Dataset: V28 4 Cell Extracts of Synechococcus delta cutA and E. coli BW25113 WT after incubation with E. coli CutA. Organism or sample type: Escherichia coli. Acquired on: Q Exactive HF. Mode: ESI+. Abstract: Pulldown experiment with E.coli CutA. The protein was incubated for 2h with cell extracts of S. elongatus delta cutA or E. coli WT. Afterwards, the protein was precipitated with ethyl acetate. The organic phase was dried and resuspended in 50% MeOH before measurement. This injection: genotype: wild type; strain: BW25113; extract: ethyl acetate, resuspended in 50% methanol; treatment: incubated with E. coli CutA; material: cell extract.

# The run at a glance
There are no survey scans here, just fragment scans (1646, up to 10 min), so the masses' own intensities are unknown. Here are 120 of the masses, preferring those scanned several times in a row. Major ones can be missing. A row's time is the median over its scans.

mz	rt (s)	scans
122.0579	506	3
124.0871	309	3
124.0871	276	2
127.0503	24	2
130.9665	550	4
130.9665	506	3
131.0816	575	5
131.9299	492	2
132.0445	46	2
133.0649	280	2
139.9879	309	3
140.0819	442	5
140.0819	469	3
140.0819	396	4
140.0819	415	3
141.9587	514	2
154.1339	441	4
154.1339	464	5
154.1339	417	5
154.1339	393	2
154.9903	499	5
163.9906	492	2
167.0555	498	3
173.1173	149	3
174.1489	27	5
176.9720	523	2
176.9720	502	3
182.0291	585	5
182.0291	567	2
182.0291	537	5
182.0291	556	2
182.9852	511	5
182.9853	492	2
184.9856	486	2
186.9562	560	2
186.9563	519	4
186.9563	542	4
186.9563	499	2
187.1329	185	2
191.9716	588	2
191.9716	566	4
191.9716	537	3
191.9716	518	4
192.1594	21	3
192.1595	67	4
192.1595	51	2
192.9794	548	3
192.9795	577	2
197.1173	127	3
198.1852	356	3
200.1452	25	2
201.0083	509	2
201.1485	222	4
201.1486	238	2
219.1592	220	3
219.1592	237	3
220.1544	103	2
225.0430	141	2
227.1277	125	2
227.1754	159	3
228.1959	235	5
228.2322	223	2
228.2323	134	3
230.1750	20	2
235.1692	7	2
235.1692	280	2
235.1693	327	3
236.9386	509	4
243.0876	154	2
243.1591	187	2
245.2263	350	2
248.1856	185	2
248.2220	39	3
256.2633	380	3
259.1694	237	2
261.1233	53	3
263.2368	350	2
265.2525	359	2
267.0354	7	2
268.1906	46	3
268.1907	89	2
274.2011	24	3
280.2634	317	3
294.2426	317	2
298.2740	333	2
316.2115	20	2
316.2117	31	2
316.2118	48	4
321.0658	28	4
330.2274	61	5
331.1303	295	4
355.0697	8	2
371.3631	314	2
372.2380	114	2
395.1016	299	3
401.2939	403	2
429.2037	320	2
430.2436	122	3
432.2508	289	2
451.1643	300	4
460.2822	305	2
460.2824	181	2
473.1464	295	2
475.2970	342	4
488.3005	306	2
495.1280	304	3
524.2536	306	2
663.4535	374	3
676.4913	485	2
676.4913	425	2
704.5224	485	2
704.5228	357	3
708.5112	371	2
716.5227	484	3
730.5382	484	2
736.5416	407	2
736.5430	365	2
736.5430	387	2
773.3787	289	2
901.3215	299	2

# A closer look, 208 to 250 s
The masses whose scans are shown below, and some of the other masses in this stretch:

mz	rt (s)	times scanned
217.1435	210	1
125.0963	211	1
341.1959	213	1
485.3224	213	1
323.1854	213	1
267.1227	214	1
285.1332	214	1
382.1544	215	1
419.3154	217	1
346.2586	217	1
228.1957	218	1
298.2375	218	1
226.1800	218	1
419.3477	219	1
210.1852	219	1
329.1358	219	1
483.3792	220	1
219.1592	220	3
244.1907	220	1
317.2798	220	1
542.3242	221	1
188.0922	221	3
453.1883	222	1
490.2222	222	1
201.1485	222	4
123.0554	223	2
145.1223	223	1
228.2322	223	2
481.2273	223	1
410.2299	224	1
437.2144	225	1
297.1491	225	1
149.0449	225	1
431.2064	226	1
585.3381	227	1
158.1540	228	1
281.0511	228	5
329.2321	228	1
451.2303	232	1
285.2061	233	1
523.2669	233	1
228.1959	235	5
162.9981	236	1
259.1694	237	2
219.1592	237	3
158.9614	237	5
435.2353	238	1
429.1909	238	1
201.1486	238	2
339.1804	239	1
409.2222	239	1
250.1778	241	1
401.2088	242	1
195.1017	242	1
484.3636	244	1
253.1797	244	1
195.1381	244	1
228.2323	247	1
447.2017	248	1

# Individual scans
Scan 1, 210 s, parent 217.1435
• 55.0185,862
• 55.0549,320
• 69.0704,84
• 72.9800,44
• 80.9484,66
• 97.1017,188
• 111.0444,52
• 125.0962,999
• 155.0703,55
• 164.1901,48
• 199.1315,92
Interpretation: A weak lead: MG 8:1, C11H20O4, [M+H]+.
Peak formulas, by exact mass:
- 155.0703: C8H11O3+
- 125.0962: C8H13O+ (loss of C3H8O3)
- 111.0444: C6H7O2+
- 97.1017: C7H13+
- 69.0704: C5H9+
- 55.0549: C4H7+
- 55.0185: C3H3O+

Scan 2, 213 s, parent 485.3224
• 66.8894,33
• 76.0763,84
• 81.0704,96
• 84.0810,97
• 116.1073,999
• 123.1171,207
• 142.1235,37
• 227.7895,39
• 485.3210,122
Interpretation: Best ion formula, uncertain: C25H45N2O7+.
Peak formulas, by exact mass:
- 485.3210: C25H45N2O7+ precursor
- 123.1171: C9H15+
- 116.1073: C6H14NO+
- 84.0810: C5H10N+
- 81.0704: C6H9+
- 76.0763: C3H10NO+

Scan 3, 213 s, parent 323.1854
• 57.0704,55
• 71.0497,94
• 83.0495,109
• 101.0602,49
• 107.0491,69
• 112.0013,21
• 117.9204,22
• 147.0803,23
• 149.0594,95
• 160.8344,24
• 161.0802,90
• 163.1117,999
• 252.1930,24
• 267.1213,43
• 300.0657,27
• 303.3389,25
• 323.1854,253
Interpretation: Best ion formula, uncertain: C18H27O5+.
Possible structures for C18H26O5 [M+H]+ (probability):
- CC(C)(C)c1cc(CCC(=O)OCC2(CO)COC2)ccc1O (in silico) (14%)
- not listed (86%)
Peak formulas, by exact mass:
- 323.1854: C18H27O5+ precursor
- 163.1117: C11H15O+
- 149.0594: C9H9O2+
- 107.0491: C7H7O+
- 101.0602: C5H9O2+
- 83.0495: C5H7O+
- 71.0497: C4H7O+
- 57.0704: C4H9+

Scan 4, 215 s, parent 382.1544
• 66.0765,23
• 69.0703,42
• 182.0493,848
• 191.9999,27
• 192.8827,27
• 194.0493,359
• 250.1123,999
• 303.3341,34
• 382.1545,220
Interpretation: [M+H]+ of C16H23N5O4S, probably CSc1nc(NCC=C(C)C)c2ncn(C3OC(CO)C(O)C3O)c2n1. Class: Purine nucleosides.
Possible structures for C16H23N5O4S [M+H]+ (probability):
- CSc1nc(NCC=C(C)C)c2ncn(C3OC(CO)C(O)C3O)c2n1 (78%)
- not listed (22%)
Peak formulas, by exact mass:
- 382.1545: C16H24N5O4S+ precursor
- 250.1123: C11H16N5S+ (*n1cnc2c(NCC=C(C)C)nc(SC)nc21)
- 69.0703: C5H9+ (*CC=C(C)C)

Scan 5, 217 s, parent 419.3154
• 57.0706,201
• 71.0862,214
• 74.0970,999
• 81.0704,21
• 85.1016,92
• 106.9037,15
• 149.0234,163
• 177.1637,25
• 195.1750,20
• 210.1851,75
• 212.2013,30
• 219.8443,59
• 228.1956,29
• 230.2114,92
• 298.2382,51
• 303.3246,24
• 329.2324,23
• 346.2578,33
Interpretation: C26H43O4+; most likely C26H42O4 as [M+H]+. No structure assigned. Much of the strong signal is not assigned to this ion.

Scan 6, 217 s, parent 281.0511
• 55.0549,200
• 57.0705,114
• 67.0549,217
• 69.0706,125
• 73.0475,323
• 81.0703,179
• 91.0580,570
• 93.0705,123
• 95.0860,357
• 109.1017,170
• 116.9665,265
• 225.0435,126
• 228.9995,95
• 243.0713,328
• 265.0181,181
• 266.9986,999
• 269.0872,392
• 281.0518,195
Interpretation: Reads as siloxane background ion.

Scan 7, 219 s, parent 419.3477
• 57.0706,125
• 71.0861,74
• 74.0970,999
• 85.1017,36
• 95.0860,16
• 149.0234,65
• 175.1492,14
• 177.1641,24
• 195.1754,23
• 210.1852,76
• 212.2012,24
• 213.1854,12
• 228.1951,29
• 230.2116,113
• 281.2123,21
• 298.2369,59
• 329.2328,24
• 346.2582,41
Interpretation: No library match. Candidate ion formulas, none certain: C22H47N2O5+, score 0.22. Fragments with one fitting formula: 149.0234 C8H5O3+, 74.0970 C4H12N+, 71.0861 C5H11+.

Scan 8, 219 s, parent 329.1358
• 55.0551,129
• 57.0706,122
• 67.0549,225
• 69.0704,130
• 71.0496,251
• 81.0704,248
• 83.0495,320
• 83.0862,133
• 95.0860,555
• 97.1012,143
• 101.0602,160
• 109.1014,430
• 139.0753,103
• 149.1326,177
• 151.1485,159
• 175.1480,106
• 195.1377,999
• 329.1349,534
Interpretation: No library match. No formula scored well. Fragments with one fitting formula: 151.1485 C11H19+, 149.1326 C11H17+, 109.1014 C8H13+, 101.0602 C5H9O2+, 97.1012 C7H13+, 95.0860 C7H11+, 83.0862 C6H11+, 83.0495 C5H7O+, 81.0704 C6H9+, 71.0496 C4H7O+, 69.0704 C5H9+.

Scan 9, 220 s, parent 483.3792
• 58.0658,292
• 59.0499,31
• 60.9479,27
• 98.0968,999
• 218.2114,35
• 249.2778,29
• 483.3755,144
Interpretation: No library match. Candidate ion formulas, none certain: C27H51N2O5+, score 0.48. Fragments with one fitting formula: 98.0968 C6H12N+.

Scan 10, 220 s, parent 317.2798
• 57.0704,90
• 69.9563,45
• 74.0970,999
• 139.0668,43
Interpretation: Best ion formula, uncertain: C17H37N2O3+.
Peak formulas, by exact mass:
- 74.0970: C4H12N+
- 57.0704: C4H9+

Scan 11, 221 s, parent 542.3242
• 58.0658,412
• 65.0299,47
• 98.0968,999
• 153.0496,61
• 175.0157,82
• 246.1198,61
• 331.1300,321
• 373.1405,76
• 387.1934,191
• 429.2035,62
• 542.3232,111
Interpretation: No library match. No formula scored well. Fragments with one fitting formula: 98.0968 C6H12N+, 58.0658 C3H8N+.

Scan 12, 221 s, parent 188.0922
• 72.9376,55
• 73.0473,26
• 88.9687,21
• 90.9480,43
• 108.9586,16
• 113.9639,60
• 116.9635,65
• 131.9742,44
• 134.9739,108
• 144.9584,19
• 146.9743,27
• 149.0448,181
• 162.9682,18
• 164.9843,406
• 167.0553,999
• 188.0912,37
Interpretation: Reads as siloxane background ion.

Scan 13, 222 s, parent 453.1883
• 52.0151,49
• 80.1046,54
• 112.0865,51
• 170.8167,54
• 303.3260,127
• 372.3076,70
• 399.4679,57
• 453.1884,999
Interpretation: Ion formula C24H30NaO7+; adduct and structure open. This ion alone may not settle the call.

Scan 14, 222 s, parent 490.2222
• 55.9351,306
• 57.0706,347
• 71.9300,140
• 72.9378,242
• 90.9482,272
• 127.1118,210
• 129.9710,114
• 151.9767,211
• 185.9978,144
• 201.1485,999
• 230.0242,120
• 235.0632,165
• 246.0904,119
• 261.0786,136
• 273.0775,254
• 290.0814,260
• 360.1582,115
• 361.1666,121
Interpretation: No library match. No formula scored well. Fragments with one fitting formula: 127.1118 C8H15O+.

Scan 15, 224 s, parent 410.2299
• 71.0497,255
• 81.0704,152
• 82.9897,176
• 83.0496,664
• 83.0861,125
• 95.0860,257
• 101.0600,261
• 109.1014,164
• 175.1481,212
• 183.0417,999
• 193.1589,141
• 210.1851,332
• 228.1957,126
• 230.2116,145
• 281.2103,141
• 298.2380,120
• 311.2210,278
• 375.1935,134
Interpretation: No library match. No formula scored well. Mass differences fit H2O + NH3 to 375.1935. Fragments with one fitting formula: 109.1014 C8H13+, 101.0600 C5H9O2+, 95.0860 C7H11+, 83.0861 C6H11+, 83.0496 C5H7O+, 81.0704 C6H9+, 71.0497 C4H7O+.

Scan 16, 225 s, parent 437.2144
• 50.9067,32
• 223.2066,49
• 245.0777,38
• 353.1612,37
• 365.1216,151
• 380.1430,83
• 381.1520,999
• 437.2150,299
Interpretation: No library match. Candidate ion formulas, none certain: C21H34NaO8+, score 0.61. Top candidate: [M+Na]+ of C21H34O8. Under C21H34NaO8+: fragment formulas: 381.1520 C17H26NaO8+, 365.1216 C16H22NaO8+, 223.2066 C15H27O+. Mass differences fit C4H8 to 381.1520.

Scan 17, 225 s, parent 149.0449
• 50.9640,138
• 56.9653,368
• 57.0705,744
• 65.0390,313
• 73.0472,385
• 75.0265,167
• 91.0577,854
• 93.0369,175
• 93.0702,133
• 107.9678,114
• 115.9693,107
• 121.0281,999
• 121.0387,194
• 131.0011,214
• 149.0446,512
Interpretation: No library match. No formula scored well.

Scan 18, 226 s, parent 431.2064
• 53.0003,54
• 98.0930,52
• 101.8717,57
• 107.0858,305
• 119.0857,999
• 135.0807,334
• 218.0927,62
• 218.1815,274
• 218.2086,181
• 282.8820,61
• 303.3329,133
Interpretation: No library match. Candidate ion formulas, none certain: C24H31O7+, score 0.52. Top candidate: [M+H]+ of C24H30O7. Under C24H31O7+: fragments: 135.0807 C9H11O+, 119.0857 C9H11+, 107.0858 C8H11+.

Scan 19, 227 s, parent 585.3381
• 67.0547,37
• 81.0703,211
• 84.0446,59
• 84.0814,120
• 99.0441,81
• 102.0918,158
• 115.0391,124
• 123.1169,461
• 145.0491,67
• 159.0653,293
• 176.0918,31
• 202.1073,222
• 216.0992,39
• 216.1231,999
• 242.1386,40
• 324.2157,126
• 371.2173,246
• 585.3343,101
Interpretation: Best ion formula, uncertain: C29H49N2O10+.
Peak formulas, by exact mass:
- 585.3343: C29H49N2O10+ precursor
- 242.1386: C12H20NO4+
- 216.1231: C10H18NO4+
- 202.1073: C9H16NO4+
- 159.0653: C7H11O4+
- 145.0491: C6H9O4+
- 123.1169: C9H15+
- 115.0391: C5H7O3+
- 102.0918: C5H12NO+
- 99.0441: C5H7O2+
- 84.0814: C5H10N+
- 84.0446: C4H6NO+
- 81.0703: C6H9+

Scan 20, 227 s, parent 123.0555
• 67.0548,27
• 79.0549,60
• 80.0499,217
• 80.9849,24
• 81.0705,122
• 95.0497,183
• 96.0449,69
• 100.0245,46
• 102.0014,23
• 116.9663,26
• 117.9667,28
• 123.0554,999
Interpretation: [M+H]+ of C6H6N2O, probably Nicotinamide, NC(=O)c1cccnc1.

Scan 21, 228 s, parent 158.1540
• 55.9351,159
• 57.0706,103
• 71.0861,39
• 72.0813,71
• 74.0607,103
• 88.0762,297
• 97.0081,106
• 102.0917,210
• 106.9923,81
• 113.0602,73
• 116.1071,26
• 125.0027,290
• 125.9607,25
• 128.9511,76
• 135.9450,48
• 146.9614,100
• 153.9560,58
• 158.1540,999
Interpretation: C9H20NO+; most likely C9H19NO as [M+H]+. No structure assigned.

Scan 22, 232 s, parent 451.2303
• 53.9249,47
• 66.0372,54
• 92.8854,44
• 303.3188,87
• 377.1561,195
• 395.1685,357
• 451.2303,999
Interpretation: Best ion formula, uncertain: C22H36NaO8+.

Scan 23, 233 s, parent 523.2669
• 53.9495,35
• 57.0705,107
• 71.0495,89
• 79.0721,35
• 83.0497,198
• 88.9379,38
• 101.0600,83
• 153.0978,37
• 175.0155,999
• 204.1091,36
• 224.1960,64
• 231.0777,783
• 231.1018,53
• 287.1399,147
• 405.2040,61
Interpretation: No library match. No formula scored well. Fragments with one fitting formula: 101.0600 C5H9O2+, 83.0497 C5H7O+, 71.0495 C4H7O+, 57.0705 C4H9+.

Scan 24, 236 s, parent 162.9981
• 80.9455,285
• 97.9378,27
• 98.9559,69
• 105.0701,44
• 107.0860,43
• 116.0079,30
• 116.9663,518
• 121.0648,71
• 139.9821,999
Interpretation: Reads as inorganic or metal-containing ion.

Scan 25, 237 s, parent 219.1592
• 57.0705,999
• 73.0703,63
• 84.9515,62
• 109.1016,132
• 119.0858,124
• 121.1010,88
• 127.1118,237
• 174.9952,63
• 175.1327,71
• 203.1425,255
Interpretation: C11H23O4+; most likely C11H22O4 as [M+H]+. No structure assigned. Class: Glycerolipids.
Peak formulas, by exact mass:
- 175.1327: C9H19O3+ (loss of C2H4O)
- 127.1118: C8H15O+ (loss of C3H8O3)
- 121.1010: C9H13+
- 119.0858: C9H11+
- 109.1016: C8H13+
- 57.0705: C4H9+

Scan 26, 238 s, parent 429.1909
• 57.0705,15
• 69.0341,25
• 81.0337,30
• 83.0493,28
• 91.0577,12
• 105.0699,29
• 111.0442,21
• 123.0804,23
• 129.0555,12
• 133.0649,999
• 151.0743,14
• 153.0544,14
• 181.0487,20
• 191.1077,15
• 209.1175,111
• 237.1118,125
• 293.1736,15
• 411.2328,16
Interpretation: Best ion formula, uncertain: C24H29O7+.
Peak formulas, by exact mass:
- 237.1118: C13H17O4+
- 209.1175: C12H17O3+
- 133.0649: C9H9O+

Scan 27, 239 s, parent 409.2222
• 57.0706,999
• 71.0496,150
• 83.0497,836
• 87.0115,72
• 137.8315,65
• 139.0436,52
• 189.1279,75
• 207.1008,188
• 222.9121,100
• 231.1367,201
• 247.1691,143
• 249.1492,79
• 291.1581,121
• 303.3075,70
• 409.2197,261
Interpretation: Best ion formula, uncertain: C22H33O7+.
Peak formulas, by exact mass:
- 409.2197: C22H33O7+ precursor
- 249.1492: C15H21O3+
- 247.1691: C16H23O2+
- 189.1279: C13H17O+
- 83.0497: C5H7O+
- 71.0496: C4H7O+
- 57.0706: C4H9+

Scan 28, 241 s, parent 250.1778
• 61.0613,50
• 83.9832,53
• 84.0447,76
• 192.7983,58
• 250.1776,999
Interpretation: Ion formula C13H25NNaO2+; adduct and structure open. This ion alone may not settle the call.

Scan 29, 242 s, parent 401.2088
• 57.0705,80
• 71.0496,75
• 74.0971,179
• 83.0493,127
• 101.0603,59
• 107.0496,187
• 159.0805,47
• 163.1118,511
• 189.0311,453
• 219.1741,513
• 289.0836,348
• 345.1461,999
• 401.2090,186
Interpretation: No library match. No formula scored well. Mass differences fit C4H8 to 345.1461. Fragments with one fitting formula: 163.1118 C11H15O+, 107.0496 C7H7O+, 101.0603 C5H9O2+, 83.0493 C5H7O+, 74.0971 C4H12N+, 71.0496 C4H7O+, 57.0705 C4H9+.

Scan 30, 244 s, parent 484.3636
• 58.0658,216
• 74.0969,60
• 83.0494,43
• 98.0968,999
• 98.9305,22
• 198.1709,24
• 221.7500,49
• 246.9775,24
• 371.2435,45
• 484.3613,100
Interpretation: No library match. Candidate ion formulas, none certain: C27H50NO6+, score 0.64. Under C27H50NO6+: peaks explained: 371.2435 C20H35O6+, 98.0968 C6H12N+, 83.0494 C5H7O+, 74.0969 C4H12N+, 58.0658 C3H8N+.

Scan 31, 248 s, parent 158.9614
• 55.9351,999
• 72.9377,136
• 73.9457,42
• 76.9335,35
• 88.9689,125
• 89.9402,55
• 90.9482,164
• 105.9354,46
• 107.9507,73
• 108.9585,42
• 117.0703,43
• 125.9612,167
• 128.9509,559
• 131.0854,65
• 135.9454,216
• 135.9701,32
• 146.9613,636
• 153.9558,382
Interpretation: Reads as salt cluster ion.

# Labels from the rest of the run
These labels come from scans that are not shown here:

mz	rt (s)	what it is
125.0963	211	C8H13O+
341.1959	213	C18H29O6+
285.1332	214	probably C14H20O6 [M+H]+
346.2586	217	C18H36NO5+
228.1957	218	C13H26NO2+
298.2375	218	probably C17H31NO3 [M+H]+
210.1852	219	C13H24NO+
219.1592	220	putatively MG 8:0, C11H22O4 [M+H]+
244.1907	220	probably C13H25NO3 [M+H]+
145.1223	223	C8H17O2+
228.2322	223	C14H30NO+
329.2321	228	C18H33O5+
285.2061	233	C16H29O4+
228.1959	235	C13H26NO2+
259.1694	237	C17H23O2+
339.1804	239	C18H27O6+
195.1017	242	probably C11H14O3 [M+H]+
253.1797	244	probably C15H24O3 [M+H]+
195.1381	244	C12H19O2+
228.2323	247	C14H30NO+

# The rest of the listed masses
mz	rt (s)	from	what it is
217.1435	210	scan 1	tentatively MG 8:1, C11H20O4 [M+H]+
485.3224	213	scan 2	tentatively C25H45N2O7+
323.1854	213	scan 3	tentatively C18H27O5+
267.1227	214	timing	probably [M+H-H2O]+ of the molecule that gives 285.1332 (C14H20O6)
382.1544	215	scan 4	likely CSc1nc(NCC=C(C)C)c2ncn(C3OC(CO)C(O)C3O)c2n1, C16H23N5O4S [M+H]+
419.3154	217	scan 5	probably C26H42O4 [M+H]+ (the spectrum may be mixed)
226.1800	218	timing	probably [M+H-H2O]+ of the molecule that gives 244.1907 (C13H25NO3)
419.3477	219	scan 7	unassigned
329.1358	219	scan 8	unassigned
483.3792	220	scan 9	unassigned
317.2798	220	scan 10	tentatively C17H37N2O3+
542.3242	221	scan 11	unassigned
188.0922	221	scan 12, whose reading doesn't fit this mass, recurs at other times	unassigned (perhaps background, or a peak's tail)
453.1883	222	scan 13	probably C24H30NaO7+
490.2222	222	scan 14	unassigned
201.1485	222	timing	probably [M+H-H2O]+ of the molecule that gives 219.1592 (putatively MG 8:0)
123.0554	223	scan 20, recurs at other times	likely Nicotinamide, C6H6N2O [M+H]+ (perhaps background, or a peak's tail)
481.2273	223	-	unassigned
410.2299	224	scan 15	unassigned
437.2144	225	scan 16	unassigned
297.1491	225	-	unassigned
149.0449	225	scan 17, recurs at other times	unassigned (perhaps background, or a peak's tail)
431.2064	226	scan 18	unassigned
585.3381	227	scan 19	tentatively C29H49N2O10+
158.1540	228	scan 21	probably C9H19NO [M+H]+
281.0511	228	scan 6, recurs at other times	probably a siloxane background ion (perhaps background, or a peak's tail)
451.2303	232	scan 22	tentatively C22H36NaO8+
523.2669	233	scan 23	unassigned
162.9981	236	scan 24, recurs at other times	probably an inorganic or metal-containing ion (perhaps background, or a peak's tail)
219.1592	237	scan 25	probably C11H22O4 [M+H]+
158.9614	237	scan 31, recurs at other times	probably a salt cluster ion (perhaps background, or a peak's tail)
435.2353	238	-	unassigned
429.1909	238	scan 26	tentatively C24H29O7+
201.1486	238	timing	probably [M+H-H2O]+ of the molecule that gives 219.1592 (C11H22O4)
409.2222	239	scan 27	tentatively C22H33O7+
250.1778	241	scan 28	probably C13H25NNaO2+
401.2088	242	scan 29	unassigned
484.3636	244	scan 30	unassigned
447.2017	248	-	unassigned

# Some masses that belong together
- At 214 s, 2 masses probably come from one molecule, C14H20O6: 285.1332 [M+H]+ and 267.1227 [M+H-H2O]+.
- At 220 s, 2 masses probably come from one molecule, putatively MG 8:0 (C11H22O4): 219.1592 [M+H]+ and 201.1485 [M+H-H2O]+.
- At 220 s, 2 masses probably come from one molecule, C13H25NO3: 244.1907 [M+H]+ and 226.1800 [M+H-H2O]+.
- At 237 s, 2 masses probably come from one molecule, C11H22O4: 219.1592 [M+H]+ and 201.1486 [M+H-H2O]+.